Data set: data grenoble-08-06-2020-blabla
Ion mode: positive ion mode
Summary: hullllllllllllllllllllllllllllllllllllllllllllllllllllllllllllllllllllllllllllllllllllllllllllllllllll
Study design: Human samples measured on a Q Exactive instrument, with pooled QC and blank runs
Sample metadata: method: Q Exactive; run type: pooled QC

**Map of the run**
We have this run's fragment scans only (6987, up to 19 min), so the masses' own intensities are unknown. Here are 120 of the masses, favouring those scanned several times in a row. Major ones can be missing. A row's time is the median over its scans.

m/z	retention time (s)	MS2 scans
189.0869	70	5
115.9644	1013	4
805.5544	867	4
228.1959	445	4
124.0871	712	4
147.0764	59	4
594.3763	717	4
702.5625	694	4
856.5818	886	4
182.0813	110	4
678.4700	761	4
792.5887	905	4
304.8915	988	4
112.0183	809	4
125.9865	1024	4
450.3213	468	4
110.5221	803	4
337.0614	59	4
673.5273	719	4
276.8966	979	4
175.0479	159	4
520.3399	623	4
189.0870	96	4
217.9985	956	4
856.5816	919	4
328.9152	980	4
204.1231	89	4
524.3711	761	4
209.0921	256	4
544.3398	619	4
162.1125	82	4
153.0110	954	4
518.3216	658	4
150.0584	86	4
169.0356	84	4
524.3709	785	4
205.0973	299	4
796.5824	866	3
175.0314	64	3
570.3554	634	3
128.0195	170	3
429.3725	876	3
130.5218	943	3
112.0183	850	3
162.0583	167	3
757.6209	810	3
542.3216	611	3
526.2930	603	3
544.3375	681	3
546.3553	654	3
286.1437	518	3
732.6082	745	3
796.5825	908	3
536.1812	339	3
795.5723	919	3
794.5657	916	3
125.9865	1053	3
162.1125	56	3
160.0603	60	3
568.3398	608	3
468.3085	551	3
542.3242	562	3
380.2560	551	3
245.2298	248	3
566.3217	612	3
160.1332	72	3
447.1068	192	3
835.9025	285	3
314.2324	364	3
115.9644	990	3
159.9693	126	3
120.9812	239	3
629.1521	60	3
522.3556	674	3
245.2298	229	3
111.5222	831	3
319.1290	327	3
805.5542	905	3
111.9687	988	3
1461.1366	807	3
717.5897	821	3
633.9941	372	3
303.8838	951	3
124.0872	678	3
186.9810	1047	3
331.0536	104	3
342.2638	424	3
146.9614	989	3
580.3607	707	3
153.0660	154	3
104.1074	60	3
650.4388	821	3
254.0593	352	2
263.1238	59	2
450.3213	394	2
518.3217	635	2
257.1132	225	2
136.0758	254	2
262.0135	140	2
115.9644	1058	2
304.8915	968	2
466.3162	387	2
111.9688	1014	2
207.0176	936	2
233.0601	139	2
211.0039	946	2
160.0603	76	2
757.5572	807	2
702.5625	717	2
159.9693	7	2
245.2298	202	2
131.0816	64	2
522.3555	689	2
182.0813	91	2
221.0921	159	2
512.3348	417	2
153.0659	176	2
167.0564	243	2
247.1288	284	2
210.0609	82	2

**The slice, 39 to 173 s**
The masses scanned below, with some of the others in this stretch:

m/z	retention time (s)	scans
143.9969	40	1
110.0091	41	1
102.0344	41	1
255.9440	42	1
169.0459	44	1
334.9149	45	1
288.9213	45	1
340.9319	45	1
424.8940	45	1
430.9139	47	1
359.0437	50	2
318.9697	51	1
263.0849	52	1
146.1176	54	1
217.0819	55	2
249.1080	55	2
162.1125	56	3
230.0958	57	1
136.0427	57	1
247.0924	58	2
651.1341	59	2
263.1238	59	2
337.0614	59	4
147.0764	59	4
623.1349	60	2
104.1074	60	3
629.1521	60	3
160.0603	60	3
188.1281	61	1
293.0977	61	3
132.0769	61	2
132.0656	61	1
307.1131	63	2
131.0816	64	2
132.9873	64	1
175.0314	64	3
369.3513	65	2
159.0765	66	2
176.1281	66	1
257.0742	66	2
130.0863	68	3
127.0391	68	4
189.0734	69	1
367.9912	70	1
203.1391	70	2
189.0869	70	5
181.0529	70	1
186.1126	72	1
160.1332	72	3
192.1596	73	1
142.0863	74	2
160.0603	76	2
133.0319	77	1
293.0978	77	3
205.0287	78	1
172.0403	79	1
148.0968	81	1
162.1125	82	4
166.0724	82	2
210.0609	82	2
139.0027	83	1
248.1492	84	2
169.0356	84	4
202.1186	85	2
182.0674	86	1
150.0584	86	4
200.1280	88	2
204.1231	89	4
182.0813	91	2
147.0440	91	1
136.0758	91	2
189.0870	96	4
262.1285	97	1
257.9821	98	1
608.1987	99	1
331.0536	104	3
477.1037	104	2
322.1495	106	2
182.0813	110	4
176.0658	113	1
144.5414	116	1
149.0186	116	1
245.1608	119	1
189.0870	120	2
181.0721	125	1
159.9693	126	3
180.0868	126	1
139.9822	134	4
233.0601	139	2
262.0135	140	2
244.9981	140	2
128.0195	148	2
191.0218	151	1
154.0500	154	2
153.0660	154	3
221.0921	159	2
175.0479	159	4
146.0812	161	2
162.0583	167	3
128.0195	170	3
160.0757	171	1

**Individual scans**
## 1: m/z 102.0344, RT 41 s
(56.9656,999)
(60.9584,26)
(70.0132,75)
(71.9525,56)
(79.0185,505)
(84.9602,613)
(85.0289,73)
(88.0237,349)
No formula scored well. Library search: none.

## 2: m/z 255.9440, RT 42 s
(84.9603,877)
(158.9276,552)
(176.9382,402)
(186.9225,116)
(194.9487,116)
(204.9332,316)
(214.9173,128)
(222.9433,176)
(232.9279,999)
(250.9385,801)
Reads as inorganic or metal-containing ion.

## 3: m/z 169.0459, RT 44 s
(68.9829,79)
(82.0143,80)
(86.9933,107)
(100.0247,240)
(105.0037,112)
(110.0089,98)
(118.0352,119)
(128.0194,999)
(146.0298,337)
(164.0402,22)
Likely magnesium adduct ion: MgC5H9N2O3+.

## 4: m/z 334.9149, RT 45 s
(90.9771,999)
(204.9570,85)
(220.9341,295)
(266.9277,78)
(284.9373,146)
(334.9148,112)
Reads as inorganic or metal-containing ion.

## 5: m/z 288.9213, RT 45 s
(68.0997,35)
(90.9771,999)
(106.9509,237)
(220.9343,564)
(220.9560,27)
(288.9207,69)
Reads as inorganic or metal-containing ion.

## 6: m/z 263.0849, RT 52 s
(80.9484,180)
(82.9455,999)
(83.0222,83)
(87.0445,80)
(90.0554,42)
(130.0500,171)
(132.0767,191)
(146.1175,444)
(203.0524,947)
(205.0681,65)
Tentative composition C13H15N2O2S+. This spectrum alone may not be enough to confirm it. Much of the strong signal is not assigned to this ion.

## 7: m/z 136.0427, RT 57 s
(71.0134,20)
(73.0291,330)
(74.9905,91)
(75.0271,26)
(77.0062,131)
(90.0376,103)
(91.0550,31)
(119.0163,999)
[M+H]+ of C4H9NO2S, probably Methylcysteine, CSCC(N)C(=O)O.
Annotated peaks:
  73.0291 C3H5O2+
  74.9905 C2H3OS+
  77.0062 C2H5OS+
  90.0376 C3H8NS+
  119.0163 C4H7O2S+
Ranked candidates for C4H9NO2S [M+H]+:
  Methylcysteine, CSCC(N)C(=O)O, p=85%
  none of these, p=15%

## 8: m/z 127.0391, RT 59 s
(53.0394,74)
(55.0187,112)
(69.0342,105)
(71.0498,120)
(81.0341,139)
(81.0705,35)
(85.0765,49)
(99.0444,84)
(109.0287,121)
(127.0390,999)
Composition C6H7O3+; not identified further.
Annotated peaks:
  53.0394 C4H5+
  55.0187 C3H3O+
  69.0342 C4H5O+
  71.0498 C4H7O+
  81.0341 C5H5O+
  99.0444 C5H7O2+
  109.0287 C6H5O2+
  127.0390 C6H7O3+ (precursor)

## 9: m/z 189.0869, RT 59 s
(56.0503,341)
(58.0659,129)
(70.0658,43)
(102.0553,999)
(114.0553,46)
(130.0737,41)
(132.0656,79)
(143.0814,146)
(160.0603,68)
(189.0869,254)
Composition C7H13N2O4+; not identified further. May be an in-source fragment.
Annotated peaks:
  56.0503 C3H6N+
  58.0659 C3H8N+
  70.0658 C4H8N+
  102.0553 C4H8NO2+
  114.0553 C5H8NO2+
  132.0656 C5H10NO3+
  143.0814 C6H11N2O2+
  160.0603 C6H10NO4+
  189.0869 C7H13N2O4+ (precursor)

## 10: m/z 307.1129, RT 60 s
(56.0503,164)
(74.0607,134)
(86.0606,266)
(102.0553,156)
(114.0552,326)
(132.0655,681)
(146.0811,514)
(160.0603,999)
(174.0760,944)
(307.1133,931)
Ion C11H19N2O8+, likely [M+H]+ of C11H18N2O8; structure open. Class: Carboxylic acids and derivatives.
Annotated peaks:
  56.0503 C3H6N+
  74.0607 C3H8NO+
  86.0606 C4H8NO+
  102.0553 C4H8NO2+
  114.0552 C5H8NO2+
  132.0655 C5H10NO3+
  146.0811 C6H12NO3+
  160.0603 C6H10NO4+
  174.0760 C7H12NO4+
  307.1133 C11H19N2O8+ (precursor)
Ranked candidates for C11H18N2O8 [M+H]+:
  CC(C(=O)O)N(CCN(CC(=O)O)CC(=O)O)CC(=O)O, p=14%
  COC(=O)CN(CCN(CC(=O)O)CC(=O)O)CC(=O)O (in silico), p=4%
  CC(CN(CC(=O)O)CC(=O)O)N(CC(=O)O)CC(=O)O, p=3%
  none of these, p=79%

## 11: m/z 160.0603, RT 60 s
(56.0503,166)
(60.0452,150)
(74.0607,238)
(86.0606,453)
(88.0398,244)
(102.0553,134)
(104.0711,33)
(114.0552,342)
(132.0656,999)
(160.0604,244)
Composition C6H10NO4+; not identified further. Class: Carboxylic acids and derivatives. May be an in-source fragment.
Annotated peaks:
  56.0503 C3H6N+
  60.0452 C2H6NO+
  74.0607 C3H8NO+
  86.0606 C4H8NO+
  88.0398 C3H6NO2+
  102.0553 C4H8NO2+
  114.0552 C5H8NO2+
  132.0656 C5H10NO3+
  160.0604 C6H10NO4+ (precursor)

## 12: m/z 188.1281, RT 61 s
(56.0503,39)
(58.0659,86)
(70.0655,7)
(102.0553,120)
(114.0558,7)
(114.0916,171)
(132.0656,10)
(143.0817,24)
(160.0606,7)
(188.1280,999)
Composition C9H18NO3+; not identified further.
Annotated peaks:
  56.0503 C3H6N+
  58.0659 C3H8N+
  70.0655 C4H8N+
  102.0553 C4H8NO2+
  114.0558 C5H8NO2+
  114.0916 C6H12NO+
  132.0656 C5H10NO3+
  188.1280 C9H18NO3+ (precursor)
Ranked candidates for C9H17NO3 [M+H]+:
  CC(O)C(NC1CCCC1)C(=O)O, p=11%
  none of these, p=89%

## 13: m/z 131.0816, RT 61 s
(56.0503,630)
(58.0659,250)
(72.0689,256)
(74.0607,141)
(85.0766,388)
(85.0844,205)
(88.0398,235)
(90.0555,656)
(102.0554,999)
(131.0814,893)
Composition C5H11N2O2+; not identified further.
Annotated peaks:
  56.0503 C3H6N+
  58.0659 C3H8N+
  74.0607 C3H8NO+
  85.0766 C4H9N2+
  88.0398 C3H6NO2+
  90.0555 C3H8NO2+
  102.0554 C4H8NO2+
  131.0814 C5H11N2O2+ (precursor)

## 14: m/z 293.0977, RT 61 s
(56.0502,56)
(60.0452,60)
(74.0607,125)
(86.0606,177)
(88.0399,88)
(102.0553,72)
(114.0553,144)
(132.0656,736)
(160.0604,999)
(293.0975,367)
[M+H]+, C10H16N2O8, O=C(O)CN(CCN(CC(=O)O)CC(=O)O)CC(=O)O, EDTA [level 2].
Annotated peaks:
  56.0502 C3H6N+
  60.0452 C2H6NO+
  74.0607 C3H8NO+
  86.0606 C4H8NO+
  88.0399 C3H6NO2+
  102.0553 C4H8NO2+
  114.0553 C5H8NO2+
  132.0656 C5H10NO3+
  160.0604 C6H10NO4+
  293.0975 C10H17N2O8+ (precursor)

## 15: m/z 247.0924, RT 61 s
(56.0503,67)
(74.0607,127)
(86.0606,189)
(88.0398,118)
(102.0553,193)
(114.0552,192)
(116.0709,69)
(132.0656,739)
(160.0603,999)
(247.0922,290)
Composition C9H15N2O6+; not identified further.
Annotated peaks:
  56.0503 C3H6N+
  74.0607 C3H8NO+
  86.0606 C4H8NO+
  88.0398 C3H6NO2+
  102.0553 C4H8NO2+
  114.0552 C5H8NO2+
  116.0709 C5H10NO2+
  132.0656 C5H10NO3+
  160.0603 C6H10NO4+
  247.0922 C9H15N2O6+ (precursor)
Ranked candidates:
  O=C(O)CN(CO)CCN(CC(=O)O)CC(=O)O as [M+H-H2O]+, p=17%
  C=[N+](CCN(CC(=O)O)CC(=O)O)CC(=O)O as [M]+, p=6%
  none of these, p=77%

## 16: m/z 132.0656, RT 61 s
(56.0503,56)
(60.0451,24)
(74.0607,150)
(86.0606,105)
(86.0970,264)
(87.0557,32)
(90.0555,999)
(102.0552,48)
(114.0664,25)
Composition C5H10NO3+; not identified further.
Annotated peaks:
  56.0503 C3H6N+
  74.0607 C3H8NO+
  86.0606 C4H8NO+
  90.0555 C3H8NO2+
  102.0552 C4H8NO2+

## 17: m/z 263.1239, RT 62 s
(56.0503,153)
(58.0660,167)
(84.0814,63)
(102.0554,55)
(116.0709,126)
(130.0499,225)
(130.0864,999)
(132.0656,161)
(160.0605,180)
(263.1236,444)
Ion C10H19N2O6+, likely [M+H]+ of C10H18N2O6; structure open.
Annotated peaks:
  56.0503 C3H6N+
  58.0660 C3H8N+
  84.0814 C5H10N+
  102.0554 C4H8NO2+
  116.0709 C5H10NO2+
  130.0499 C5H8NO3+
  130.0864 C6H12NO2+
  132.0656 C5H10NO3+
  160.0605 C6H10NO4+
  263.1236 C10H19N2O6+ (precursor)
Ranked candidates for C10H18N2O6 [M+H]+:
  2-[2-[bis(carboxymethyl)amino]ethyl-ethylamino]acetic acid, CCN(CCN(CC(=O)O)CC(=O)O)CC(=O)O (in silico), p=21%
  none of these, p=79%

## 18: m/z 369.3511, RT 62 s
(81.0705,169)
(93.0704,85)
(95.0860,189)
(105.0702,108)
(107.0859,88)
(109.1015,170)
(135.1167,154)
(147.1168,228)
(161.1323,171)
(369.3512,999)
Composition C27H45+; not identified further. Class: Steroids and steroid derivatives.
Annotated peaks:
  81.0705 C6H9+
  93.0704 C7H9+
  95.0860 C7H11+
  105.0702 C8H9+
  107.0859 C8H11+
  109.1015 C8H13+
  135.1167 C10H15+
  147.1168 C11H15+
  161.1323 C12H17+
  369.3512 C27H45+ (precursor)
Ranked candidates:
  Cholestan-3-One, CC(C)CCCC(C)C1CCC2C3CCC4CC(=O)CCC4(C)C3CCC12C as [M+H-H2O]+, p=18%
  5-beta-cholestan-3-beta,6-beta-diol, CC(C)CCCC(C)C1CCC2C3CC(O)C4CC(O)CCC4(C)C3CCC12C as [M+H-2H2O]+, p=7%
  5beta-cholestane-3alpha,7alpha-diol, CC(C)CCCC(C)C1CCC2C3C(O)CC4CC(O)CCC4(C)C3CCC12C as [M+H-2H2O]+, p=6%
  5alpha-Hydroxycholesterol, CC(C)CCCC(C)C1CCC2C3CCC4(O)CC(O)CCC4(C)C3CCC12C as [M+H-2H2O]+, p=6%
  CC(C)CCCC(C)C1CCC2C3CCC4CC(O)CC(O)C4(C)C3CCC12C as [M+H-2H2O]+, p=5%
  none of these, p=58%

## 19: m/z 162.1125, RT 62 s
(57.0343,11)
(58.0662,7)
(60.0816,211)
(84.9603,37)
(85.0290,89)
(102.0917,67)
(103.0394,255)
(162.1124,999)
Composition C7H16NO3+; not identified further.
Annotated peaks:
  57.0343 C3H5O+
  60.0816 C3H10N+
  85.0290 C4H5O2+
  102.0917 C5H12NO+
  103.0394 C4H7O3+
  162.1124 C7H16NO3+ (precursor)

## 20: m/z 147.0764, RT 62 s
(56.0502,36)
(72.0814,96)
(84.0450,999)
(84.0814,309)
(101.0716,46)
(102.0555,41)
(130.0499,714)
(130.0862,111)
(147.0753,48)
C5H10N2O3, seen as [M+H]+. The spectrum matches Glutamine, N=C(O)CCC(N)C(=O)O (MSI level 2).
Annotated peaks:
  56.0502 C3H6N+
  84.0450 C4H6NO+
  101.0716 C4H9N2O+
  102.0555 C4H8NO2+
  130.0499 C5H8NO3+
  147.0753 C5H11N2O3+ (precursor)

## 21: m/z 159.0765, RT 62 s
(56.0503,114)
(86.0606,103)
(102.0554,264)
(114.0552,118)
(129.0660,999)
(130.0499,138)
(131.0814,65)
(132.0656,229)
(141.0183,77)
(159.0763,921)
Composition C6H11N2O3+; not identified further.
Annotated peaks:
  56.0503 C3H6N+
  86.0606 C4H8NO+
  102.0554 C4H8NO2+
  114.0552 C5H8NO2+
  129.0660 C5H9N2O2+
  130.0499 C5H8NO3+
  131.0814 C5H11N2O2+
  132.0656 C5H10NO3+
  159.0763 C6H11N2O3+ (precursor)

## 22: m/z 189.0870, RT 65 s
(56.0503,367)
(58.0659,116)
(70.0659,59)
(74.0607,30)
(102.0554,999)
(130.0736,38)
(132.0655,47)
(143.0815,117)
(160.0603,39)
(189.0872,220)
Composition C7H13N2O4+; not identified further. May be an in-source fragment.
Annotated peaks:
  56.0503 C3H6N+
  58.0659 C3H8N+
  70.0659 C4H8N+
  102.0554 C4H8NO2+
  132.0655 C5H10NO3+
  143.0815 C6H11N2O2+
  189.0872 C7H13N2O4+ (precursor)

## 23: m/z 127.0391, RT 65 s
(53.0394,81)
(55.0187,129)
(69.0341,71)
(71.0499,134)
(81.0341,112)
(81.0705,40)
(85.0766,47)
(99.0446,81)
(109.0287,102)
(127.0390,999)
Composition C6H7O3+; not identified further.
Annotated peaks:
  53.0394 C4H5+
  55.0187 C3H3O+
  69.0341 C4H5O+
  71.0499 C4H7O+
  81.0341 C5H5O+
  99.0446 C5H7O2+
  109.0287 C6H5O2+
  127.0390 C6H7O3+ (precursor)

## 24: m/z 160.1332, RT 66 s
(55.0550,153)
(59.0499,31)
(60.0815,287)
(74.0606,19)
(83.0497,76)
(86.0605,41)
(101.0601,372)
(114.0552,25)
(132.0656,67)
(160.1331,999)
Composition C8H18NO2+; not identified further.
Annotated peaks:
  55.0550 C4H7+
  59.0499 C3H7O+
  60.0815 C3H10N+
  74.0606 C3H8NO+
  83.0497 C5H7O+
  86.0605 C4H8NO+
  101.0601 C5H9O2+
  160.1331 C8H18NO2+ (precursor)

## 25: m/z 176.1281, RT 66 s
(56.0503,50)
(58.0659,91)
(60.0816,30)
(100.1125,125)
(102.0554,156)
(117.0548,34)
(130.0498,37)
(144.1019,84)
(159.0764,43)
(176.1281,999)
Composition C8H18NO3+; not identified further.
Annotated peaks:
  56.0503 C3H6N+
  58.0659 C3H8N+
  60.0816 C3H10N+
  100.1125 C6H14N+
  102.0554 C4H8NO2+
  117.0548 C5H9O3+
  144.1019 C7H14NO2+
  176.1281 C8H18NO3+ (precursor)

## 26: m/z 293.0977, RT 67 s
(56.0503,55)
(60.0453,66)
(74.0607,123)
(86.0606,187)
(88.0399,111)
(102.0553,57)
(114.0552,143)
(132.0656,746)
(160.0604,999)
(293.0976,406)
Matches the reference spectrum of EDTA. Formula C10H16N2O8, ion [M+H]+, structure O=C(O)CN(CCN(CC(=O)O)CC(=O)O)CC(=O)O.
Annotated peaks:
  56.0503 C3H6N+
  60.0453 C2H6NO+
  74.0607 C3H8NO+
  86.0606 C4H8NO+
  88.0399 C3H6NO2+
  102.0553 C4H8NO2+
  114.0552 C5H8NO2+
  132.0656 C5H10NO3+
  160.0604 C6H10NO4+
  293.0976 C10H17N2O8+ (precursor)

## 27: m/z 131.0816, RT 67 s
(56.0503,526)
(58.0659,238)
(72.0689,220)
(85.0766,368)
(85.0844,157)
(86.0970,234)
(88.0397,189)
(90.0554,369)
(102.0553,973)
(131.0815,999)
Composition C5H11N2O2+; not identified further.
Annotated peaks:
  56.0503 C3H6N+
  58.0659 C3H8N+
  85.0766 C4H9N2+
  88.0397 C3H6NO2+
  90.0554 C3H8NO2+
  102.0553 C4H8NO2+
  131.0815 C5H11N2O2+ (precursor)

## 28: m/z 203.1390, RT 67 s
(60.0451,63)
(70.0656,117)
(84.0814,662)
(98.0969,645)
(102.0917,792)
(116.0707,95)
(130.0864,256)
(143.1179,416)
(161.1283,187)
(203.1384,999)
Composition C9H19N2O3+; not identified further. Class: Carboxylic acids and derivatives.
Annotated peaks:
  60.0451 C2H6NO+
  70.0656 C4H8N+
  84.0814 C5H10N+
  98.0969 C6H12N+
  102.0917 C5H12NO+
  116.0707 C5H10NO2+
  130.0864 C6H12NO2+
  143.1179 C7H15N2O+
  161.1283 C7H17N2O2+
  203.1384 C9H19N2O3+ (precursor)

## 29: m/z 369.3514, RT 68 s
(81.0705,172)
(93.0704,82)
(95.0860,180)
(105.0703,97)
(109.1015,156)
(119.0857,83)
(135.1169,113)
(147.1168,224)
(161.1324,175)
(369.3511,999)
Composition C27H45+; not identified further.
Annotated peaks:
  81.0705 C6H9+
  93.0704 C7H9+
  95.0860 C7H11+
  105.0703 C8H9+
  109.1015 C8H13+
  119.0857 C9H11+
  135.1169 C10H15+
  147.1168 C11H15+
  161.1324 C12H17+
  369.3511 C27H45+ (precursor)
Ranked candidates:
  Cholestan-3-One, CC(C)CCCC(C)C1CCC2C3CCC4CC(=O)CCC4(C)C3CCC12C as [M+H-H2O]+, p=18%
  5-beta-cholestan-3-beta,6-beta-diol, CC(C)CCCC(C)C1CCC2C3CC(O)C4CC(O)CCC4(C)C3CCC12C as [M+H-2H2O]+, p=7%
  5beta-cholestane-3alpha,7alpha-diol, CC(C)CCCC(C)C1CCC2C3C(O)CC4CC(O)CCC4(C)C3CCC12C as [M+H-2H2O]+, p=6%
  5alpha-Hydroxycholesterol, CC(C)CCCC(C)C1CCC2C3CCC4(O)CC(O)CCC4(C)C3CCC12C as [M+H-2H2O]+, p=6%
  CC(C)CCCC(C)C1CCC2C3CCC4CC(O)CC(O)C4(C)C3CCC12C as [M+H-2H2O]+, p=5%
  none of these, p=58%

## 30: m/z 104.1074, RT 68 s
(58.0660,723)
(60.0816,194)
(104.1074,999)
Composition C5H14NO+; not identified further.
Annotated peaks:
  58.0660 C3H8N+
  60.0816 C3H10N+
  104.1074 C5H14NO+ (precursor)

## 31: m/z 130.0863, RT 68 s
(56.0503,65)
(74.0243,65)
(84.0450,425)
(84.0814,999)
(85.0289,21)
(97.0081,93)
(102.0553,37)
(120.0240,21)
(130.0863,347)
Composition C6H12NO2+; not identified further.
Annotated peaks:
  56.0503 C3H6N+
  74.0243 C2H4NO2+
  84.0450 C4H6NO+
  84.0814 C5H10N+
  130.0863 C6H12NO2+ (precursor)

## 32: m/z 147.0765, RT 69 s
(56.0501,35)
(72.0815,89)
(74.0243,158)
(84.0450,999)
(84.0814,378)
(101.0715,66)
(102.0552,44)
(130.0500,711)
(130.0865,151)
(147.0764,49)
Level 2: Glutamine | C5H10N2O3 | [M+H]+ | N=C(O)CCC(N)C(=O)O.
Annotated peaks:
  56.0501 C3H6N+
  84.0450 C4H6NO+
  101.0715 C4H9N2O+
  102.0552 C4H8NO2+
  130.0500 C5H8NO3+
  147.0764 C5H11N2O3+ (precursor)

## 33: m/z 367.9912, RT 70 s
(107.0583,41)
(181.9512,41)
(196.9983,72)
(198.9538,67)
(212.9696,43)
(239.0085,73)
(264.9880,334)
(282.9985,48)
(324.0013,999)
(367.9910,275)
Likely iron adduct ion: FeC9H14NO11+.

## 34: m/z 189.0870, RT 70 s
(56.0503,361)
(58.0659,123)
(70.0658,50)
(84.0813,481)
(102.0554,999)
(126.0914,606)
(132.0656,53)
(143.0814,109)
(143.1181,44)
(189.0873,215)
Composition C7H13N2O4+; not identified further. May be an in-source fragment.
Annotated peaks:
  56.0503 C3H6N+
  58.0659 C3H8N+
  70.0658 C4H8N+
  84.0813 C5H10N+
  102.0554 C4H8NO2+
  132.0656 C5H10NO3+
  143.0814 C6H11N2O2+
  189.0873 C7H13N2O4+ (precursor)

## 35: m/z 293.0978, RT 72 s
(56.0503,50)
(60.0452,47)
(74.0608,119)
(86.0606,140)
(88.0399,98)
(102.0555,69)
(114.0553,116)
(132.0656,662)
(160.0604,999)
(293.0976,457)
EDTA, C10H16N2O8, [M+H]+, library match (level 2). SMILES O=C(O)CN(CCN(CC(=O)O)CC(=O)O)CC(=O)O.
Annotated peaks:
  56.0503 C3H6N+
  60.0452 C2H6NO+
  74.0608 C3H8NO+
  86.0606 C4H8NO+
  88.0399 C3H6NO2+
  102.0555 C4H8NO2+
  114.0553 C5H8NO2+
  132.0656 C5H10NO3+
  160.0604 C6H10NO4+
  293.0976 C10H17N2O8+ (precursor)

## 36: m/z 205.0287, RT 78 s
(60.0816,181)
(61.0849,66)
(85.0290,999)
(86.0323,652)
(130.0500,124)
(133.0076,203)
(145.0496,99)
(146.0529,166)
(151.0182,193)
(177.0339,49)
Small ions: 130.0500 C5H8NO3+, 85.0290 C4H5O2+. Often a marker: 85.0290 (the acylcarnitine marker); isomers are possible. No formula scored well. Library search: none.

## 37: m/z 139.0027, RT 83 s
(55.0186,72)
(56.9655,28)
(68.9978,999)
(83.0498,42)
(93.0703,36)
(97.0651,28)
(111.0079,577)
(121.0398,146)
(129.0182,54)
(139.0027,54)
Tentative composition C6H3O4+. May be an in-source fragment.
Annotated peaks:
  55.0186 C3H3O+
  68.9978 C3HO2+
  111.0079 C5H3O3+
  139.0027 C6H3O4+ (precursor)

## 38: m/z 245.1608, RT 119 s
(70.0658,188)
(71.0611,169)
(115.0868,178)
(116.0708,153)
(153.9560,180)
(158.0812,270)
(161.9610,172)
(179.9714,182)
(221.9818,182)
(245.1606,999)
Ion C10H21N4O3+, likely [M+H]+ of C10H20N4O3; structure open.

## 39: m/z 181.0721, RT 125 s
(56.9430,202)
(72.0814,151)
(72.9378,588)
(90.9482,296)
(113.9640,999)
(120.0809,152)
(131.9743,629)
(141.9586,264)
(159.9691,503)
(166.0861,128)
Composition C7H9N4O2+; not identified further. This ion alone may not settle the call. Much of the strong signal is not assigned to this ion.

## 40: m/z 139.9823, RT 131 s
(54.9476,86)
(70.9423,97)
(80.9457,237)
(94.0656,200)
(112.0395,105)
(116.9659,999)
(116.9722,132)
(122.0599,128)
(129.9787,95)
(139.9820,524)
Reads as inorganic or metal-containing ion.

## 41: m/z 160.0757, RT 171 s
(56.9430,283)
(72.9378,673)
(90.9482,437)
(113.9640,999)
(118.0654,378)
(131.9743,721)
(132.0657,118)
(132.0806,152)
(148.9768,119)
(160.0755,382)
Tentative composition C10H10NO+. This spectrum alone may not be enough to confirm it. Much of the strong signal is not assigned to this ion.

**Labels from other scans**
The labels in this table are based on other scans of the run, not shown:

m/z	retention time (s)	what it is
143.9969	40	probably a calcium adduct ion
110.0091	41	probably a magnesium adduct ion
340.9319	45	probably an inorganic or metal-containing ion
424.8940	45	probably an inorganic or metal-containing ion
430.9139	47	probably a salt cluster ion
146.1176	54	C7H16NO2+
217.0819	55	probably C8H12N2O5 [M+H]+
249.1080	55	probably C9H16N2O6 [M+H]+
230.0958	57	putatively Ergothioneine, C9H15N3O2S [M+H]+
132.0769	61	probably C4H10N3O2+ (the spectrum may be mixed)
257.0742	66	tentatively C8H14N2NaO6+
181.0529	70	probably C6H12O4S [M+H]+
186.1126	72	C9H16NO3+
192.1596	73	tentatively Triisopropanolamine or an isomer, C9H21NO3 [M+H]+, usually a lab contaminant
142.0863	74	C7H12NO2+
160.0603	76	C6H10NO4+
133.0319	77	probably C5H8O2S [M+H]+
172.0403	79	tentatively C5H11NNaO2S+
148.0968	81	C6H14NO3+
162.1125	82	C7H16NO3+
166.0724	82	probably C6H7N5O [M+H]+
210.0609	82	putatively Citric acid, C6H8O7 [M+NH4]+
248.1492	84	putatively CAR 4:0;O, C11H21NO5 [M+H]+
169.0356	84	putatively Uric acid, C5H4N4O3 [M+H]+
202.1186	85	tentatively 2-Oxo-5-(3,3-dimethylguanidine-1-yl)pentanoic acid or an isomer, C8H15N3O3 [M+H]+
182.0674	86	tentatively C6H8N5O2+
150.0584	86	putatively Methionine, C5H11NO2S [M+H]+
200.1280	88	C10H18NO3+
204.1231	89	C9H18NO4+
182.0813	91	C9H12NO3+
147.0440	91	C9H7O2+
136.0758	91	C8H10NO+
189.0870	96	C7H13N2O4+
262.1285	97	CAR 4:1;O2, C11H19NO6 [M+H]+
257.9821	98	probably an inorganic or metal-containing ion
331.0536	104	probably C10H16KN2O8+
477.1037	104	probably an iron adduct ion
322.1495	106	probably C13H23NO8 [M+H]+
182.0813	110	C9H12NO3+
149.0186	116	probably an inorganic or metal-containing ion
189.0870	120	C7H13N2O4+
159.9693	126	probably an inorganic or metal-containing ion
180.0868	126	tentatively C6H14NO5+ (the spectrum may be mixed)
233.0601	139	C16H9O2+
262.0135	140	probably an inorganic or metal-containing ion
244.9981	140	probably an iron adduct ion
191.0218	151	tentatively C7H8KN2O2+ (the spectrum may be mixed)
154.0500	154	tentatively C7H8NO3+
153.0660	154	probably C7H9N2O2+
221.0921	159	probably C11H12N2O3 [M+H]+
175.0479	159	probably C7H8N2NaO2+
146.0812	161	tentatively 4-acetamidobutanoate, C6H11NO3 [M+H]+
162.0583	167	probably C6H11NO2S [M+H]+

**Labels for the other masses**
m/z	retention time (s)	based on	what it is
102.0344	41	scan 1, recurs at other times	not assigned (perhaps background, or a peak's tail)
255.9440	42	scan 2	probably an inorganic or metal-containing ion
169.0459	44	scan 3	probably a magnesium adduct ion
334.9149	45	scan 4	probably an inorganic or metal-containing ion
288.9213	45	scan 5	probably an inorganic or metal-containing ion
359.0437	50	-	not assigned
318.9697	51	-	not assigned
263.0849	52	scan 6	tentatively C13H15N2O2S+ (the spectrum may be mixed)
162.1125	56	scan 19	C7H16NO3+
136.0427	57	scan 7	likely Methylcysteine, C4H9NO2S [M+H]+
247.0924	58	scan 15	C9H15N2O6+
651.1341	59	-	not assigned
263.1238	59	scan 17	probably C10H18N2O6 [M+H]+
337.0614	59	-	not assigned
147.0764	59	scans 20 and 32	putatively Glutamine, C5H10N2O3 [M+H]+
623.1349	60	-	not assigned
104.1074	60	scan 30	C5H14NO+
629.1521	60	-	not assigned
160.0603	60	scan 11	C6H10NO4+
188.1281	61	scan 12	C9H18NO3+
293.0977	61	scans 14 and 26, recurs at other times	putatively EDTA, C10H16N2O8 [M+H]+, usually a lab contaminant (perhaps background, or a peak's tail)
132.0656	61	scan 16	C5H10NO3+
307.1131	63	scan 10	probably C11H18N2O8 [M+H]+
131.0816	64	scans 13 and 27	C5H11N2O2+
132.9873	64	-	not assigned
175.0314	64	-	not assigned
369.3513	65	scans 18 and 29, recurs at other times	C27H45+ (perhaps background, or a peak's tail)
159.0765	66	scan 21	C6H11N2O3+
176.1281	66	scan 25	C8H18NO3+
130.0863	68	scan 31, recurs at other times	C6H12NO2+ (perhaps background, or a peak's tail)
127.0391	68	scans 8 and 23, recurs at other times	C6H7O3+ (perhaps background, or a peak's tail)
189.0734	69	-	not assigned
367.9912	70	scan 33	probably an iron adduct ion
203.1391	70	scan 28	C9H19N2O3+
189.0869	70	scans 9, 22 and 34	C7H13N2O4+
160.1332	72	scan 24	C8H18NO2+
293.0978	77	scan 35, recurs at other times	putatively EDTA, C10H16N2O8 [M+H]+, usually a lab contaminant (perhaps background, or a peak's tail)
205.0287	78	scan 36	not assigned
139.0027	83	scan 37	tentatively C6H3O4+
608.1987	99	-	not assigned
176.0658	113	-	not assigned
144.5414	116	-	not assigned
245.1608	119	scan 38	probably C10H20N4O3 [M+H]+
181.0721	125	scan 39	probably C7H9N4O2+ (the spectrum may be mixed)
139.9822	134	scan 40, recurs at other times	probably an inorganic or metal-containing ion (perhaps background, or a peak's tail)
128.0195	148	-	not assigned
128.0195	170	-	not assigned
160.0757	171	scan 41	tentatively C10H10NO+ (the spectrum may be mixed)